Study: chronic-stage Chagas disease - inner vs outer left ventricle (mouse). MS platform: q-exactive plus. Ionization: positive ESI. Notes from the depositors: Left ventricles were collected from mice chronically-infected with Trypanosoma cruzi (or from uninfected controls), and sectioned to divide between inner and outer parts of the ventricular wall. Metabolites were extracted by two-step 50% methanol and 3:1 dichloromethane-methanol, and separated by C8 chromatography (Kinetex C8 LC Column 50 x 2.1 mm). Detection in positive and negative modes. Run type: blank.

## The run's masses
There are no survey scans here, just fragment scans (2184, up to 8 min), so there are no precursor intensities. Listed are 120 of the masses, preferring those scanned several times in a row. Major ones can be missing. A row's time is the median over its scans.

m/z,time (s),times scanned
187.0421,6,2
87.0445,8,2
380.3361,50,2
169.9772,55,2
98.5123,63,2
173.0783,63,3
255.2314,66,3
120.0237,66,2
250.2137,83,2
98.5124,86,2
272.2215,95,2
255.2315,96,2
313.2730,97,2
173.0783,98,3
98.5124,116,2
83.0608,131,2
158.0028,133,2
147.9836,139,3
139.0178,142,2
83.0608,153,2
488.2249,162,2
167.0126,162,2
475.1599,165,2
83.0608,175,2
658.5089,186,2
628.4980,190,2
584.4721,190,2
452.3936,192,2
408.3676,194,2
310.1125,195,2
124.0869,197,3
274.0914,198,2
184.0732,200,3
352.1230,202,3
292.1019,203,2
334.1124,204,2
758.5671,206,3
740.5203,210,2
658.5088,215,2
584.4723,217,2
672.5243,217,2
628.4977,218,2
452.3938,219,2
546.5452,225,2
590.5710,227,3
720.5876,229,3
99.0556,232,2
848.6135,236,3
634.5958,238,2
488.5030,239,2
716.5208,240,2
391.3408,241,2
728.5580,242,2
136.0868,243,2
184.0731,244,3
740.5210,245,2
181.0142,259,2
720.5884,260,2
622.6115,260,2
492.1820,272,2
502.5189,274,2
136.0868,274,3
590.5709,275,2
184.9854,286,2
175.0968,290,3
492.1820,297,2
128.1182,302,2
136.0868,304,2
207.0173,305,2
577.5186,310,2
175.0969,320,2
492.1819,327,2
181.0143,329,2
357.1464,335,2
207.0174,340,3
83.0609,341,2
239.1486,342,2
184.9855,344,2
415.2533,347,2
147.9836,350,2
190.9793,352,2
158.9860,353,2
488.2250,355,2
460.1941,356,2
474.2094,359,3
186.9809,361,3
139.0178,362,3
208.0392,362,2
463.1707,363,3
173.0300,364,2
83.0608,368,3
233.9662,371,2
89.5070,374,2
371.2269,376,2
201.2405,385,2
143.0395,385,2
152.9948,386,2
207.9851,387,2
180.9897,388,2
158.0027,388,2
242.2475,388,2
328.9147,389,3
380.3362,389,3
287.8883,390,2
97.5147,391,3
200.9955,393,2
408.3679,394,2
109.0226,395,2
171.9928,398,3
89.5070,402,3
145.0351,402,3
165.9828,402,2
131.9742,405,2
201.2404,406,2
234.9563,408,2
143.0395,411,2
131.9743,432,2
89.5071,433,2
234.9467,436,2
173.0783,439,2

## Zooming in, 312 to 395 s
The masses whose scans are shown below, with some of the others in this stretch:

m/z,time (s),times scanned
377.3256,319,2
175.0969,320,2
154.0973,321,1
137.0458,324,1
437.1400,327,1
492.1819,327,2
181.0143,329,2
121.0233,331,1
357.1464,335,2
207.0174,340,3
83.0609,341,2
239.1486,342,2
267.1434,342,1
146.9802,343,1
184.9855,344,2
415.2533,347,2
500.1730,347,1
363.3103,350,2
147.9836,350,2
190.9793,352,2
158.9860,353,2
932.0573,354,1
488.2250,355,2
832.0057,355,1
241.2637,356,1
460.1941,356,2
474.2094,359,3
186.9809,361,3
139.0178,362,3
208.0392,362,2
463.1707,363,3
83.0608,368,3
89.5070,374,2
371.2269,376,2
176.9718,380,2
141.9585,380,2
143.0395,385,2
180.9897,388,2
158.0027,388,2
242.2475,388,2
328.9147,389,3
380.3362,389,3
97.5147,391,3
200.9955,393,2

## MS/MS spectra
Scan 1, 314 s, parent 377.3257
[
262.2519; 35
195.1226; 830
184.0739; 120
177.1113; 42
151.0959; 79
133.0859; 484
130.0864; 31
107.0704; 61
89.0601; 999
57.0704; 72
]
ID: [M+H]+ of C21H44O5; a weak lead is 2-[2-[2-(2-tridecoxyethoxy)ethoxy]ethoxy]ethanol, CCCCCCCCCCCCCOCCOCCOCCOCCO or something close to it. Class: Organooxygen compounds.
Peak formulas, by exact mass:
- 57.0704 C4H9+
- 107.0704 C4H11O3+
- 151.0959 C6H15O4+
- 195.1226 C8H19O5+
Possible structures for C21H44O5 [M+H]+ (probability):
- 2-[2-[2-(2-tridecoxyethoxy)ethoxy]ethoxy]ethanol, CCCCCCCCCCCCCOCCOCCOCCOCCO: 0.34
- not listed: 0.66

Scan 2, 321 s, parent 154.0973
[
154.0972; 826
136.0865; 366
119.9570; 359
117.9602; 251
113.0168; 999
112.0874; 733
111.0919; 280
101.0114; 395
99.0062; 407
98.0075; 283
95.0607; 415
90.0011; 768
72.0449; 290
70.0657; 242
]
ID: Ion formula C7H12N3O+; adduct and structure open.

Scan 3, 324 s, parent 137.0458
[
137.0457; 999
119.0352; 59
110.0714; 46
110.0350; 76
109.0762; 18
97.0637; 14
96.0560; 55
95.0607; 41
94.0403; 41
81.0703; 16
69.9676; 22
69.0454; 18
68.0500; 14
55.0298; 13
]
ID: [M+H]+ of C5H4N4O; a weak lead is Hypoxanthine, Oc1ncnc2nc[nH]c12 or something close to it.

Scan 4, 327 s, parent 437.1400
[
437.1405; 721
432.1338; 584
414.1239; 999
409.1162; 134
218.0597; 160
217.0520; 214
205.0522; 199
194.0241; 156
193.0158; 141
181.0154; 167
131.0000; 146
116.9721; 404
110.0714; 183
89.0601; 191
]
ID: Fragments with one fitting formula: 110.0714 C5H8N3+, 89.0601 C4H9O2+.

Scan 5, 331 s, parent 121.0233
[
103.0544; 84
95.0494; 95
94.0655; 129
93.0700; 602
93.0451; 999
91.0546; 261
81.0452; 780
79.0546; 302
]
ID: Unknown.

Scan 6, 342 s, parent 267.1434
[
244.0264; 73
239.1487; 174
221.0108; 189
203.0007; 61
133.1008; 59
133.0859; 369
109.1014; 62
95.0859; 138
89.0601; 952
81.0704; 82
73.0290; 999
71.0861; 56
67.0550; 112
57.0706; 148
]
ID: Likely formula C11H22O7 ([M+H]+, ion C11H23O7+). Class: Carboxylic acids and derivatives.
Peak formulas, by exact mass:
- 57.0706 C4H9+
- 67.0550 C5H7+
- 71.0861 C5H11+
- 73.0290 C3H5O2+
- 81.0704 C6H9+
- 89.0601 C4H9O2+
- 95.0859 C7H11+
- 109.1014 C8H13+
- 133.0859 C6H13O3+
- 133.1008 C10H13+
- 239.1487 C10H23O6+ loss of CO
Possible structures for C11H22O7 [M+H]+ (probability):
- O=COCCOCCOCCOCCOCCO (in silico): 0.20
- not listed: 0.80

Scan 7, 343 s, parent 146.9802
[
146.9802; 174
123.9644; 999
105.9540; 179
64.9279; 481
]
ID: Reads as inorganic or metal-containing ion.

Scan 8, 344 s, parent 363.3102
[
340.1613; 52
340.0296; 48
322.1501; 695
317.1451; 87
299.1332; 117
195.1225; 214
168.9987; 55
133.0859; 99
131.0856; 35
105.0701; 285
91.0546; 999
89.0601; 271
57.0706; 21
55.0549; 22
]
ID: [M+H]+ of C20H42O5; a weak lead is 3,6,9,12-Tetraoxatetracosan-1-ol, CCCCCCCCCCCCOCCOCCOCCOCCO or something close to it. Class: Organooxygen compounds.
Peak formulas, by exact mass:
- 91.0546 C7H7+
- 105.0701 C8H9+
- 195.1225 C8H19O5+
Possible structures for C20H42O5 [M+H]+ (probability):
- 3,6,9,12-Tetraoxatetracosan-1-ol, CCCCCCCCCCCCOCCOCCOCCOCCO: 0.18
- not listed: 0.82

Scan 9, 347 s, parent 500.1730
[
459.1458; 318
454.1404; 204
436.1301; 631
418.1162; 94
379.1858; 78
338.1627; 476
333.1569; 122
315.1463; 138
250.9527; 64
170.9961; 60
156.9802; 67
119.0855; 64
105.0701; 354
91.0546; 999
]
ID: Fragments with one fitting formula: 119.0855 C9H11+, 105.0701 C8H9+, 91.0546 C7H7+.

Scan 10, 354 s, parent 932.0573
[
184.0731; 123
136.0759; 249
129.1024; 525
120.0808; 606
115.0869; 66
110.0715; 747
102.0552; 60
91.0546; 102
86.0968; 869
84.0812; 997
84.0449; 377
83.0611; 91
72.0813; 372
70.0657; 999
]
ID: Fragments with one fitting formula: 136.0759 C8H10NO+, 129.1024 C6H13N2O+, 120.0808 C8H10N+, 115.0869 C5H11N2O+, 110.0715 C5H8N3+, 102.0552 C4H8NO2+, 91.0546 C7H7+, 86.0968 C5H12N+, 84.0812 C5H10N+, 84.0449 C4H6NO+, 83.0611 C4H7N2+, 72.0813 C4H10N+, 70.0657 C4H8N+.

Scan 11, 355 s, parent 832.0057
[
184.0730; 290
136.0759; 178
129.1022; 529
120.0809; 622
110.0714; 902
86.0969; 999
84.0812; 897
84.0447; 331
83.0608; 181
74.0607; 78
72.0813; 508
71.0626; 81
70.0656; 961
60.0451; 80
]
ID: Fragments with one fitting formula: 136.0759 C8H10NO+, 120.0809 C8H10N+, 110.0714 C5H8N3+, 86.0969 C5H12N+, 84.0812 C5H10N+, 84.0447 C4H6NO+, 83.0608 C4H7N2+, 74.0607 C3H8NO+, 72.0813 C4H10N+, 70.0656 C4H8N+, 60.0451 C2H6NO+.

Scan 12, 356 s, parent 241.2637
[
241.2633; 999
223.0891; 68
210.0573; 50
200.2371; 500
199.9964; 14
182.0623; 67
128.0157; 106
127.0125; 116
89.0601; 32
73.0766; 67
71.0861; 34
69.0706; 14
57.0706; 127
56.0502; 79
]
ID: Ion formula C15H33N2+; adduct and structure open. This scan alone may not settle the call.
Peak formulas, by exact mass:
- 56.0502 C3H6N+
- 57.0706 C4H9+
- 71.0861 C5H11+
- 73.0766 C3H9N2+
- 200.2371 C13H30N+ loss of C2H3N
- 241.2633 precursor

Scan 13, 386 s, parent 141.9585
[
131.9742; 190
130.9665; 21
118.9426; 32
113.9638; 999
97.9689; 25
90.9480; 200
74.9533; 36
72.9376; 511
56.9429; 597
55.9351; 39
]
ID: Reads as inorganic or metal-containing ion.

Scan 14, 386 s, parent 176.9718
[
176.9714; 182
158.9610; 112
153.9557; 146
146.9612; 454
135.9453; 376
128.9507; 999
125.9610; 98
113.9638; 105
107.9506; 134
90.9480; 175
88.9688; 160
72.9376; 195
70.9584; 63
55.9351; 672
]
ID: Reads as inorganic or metal-containing ion.

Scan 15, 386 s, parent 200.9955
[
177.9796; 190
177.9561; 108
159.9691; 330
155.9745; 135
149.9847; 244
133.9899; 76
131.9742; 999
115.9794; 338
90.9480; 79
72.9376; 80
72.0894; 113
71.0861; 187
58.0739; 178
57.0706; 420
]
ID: Reads as inorganic or metal-containing ion.

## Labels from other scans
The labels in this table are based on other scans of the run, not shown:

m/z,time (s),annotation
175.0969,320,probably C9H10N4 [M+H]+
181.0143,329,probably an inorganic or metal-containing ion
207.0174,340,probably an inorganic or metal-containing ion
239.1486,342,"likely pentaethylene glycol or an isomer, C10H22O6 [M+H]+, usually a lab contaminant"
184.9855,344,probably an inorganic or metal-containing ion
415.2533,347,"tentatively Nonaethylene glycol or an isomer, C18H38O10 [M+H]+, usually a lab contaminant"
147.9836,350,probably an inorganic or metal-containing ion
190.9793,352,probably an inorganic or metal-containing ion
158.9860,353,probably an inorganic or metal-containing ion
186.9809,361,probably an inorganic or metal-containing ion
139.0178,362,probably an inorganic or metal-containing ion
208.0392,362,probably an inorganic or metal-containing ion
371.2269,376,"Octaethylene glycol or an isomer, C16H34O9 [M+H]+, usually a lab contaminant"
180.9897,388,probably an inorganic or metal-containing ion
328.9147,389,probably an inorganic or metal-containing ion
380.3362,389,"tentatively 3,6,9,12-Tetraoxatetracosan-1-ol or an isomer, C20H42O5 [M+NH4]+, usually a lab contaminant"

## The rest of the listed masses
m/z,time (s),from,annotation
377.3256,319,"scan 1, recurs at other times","tentatively 2-[2-[2-(2-tridecoxyethoxy)ethoxy]ethoxy]ethanol or an isomer, C21H44O5 [M+H]+, usually a lab contaminant (perhaps background, or a peak's tail)"
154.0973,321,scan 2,probably C7H12N3O+
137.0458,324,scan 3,"tentatively Hypoxanthine or an isomer, C5H4N4O [M+H]+"
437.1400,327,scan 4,unlabelled
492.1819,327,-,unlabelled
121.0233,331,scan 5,unlabelled
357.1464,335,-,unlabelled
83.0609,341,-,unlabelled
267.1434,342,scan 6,probably C11H22O7 [M+H]+
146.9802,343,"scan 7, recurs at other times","probably an inorganic or metal-containing ion (perhaps background, or a peak's tail)"
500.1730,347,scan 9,unlabelled
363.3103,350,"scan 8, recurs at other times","tentatively 3,6,9,12-Tetraoxatetracosan-1-ol or an isomer, C20H42O5 [M+H]+, usually a lab contaminant (perhaps background, or a peak's tail)"
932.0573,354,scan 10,unlabelled
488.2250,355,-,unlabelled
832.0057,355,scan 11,unlabelled
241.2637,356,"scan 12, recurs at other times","probably C15H33N2+ (perhaps background, or a peak's tail)"
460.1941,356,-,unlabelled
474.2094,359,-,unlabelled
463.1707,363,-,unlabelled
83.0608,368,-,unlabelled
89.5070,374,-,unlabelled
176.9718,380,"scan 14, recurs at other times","probably an inorganic or metal-containing ion (perhaps background, or a peak's tail)"
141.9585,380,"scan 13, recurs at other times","probably an inorganic or metal-containing ion (perhaps background, or a peak's tail)"
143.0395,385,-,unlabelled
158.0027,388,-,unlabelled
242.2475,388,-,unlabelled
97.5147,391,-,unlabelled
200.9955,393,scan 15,probably an inorganic or metal-containing ion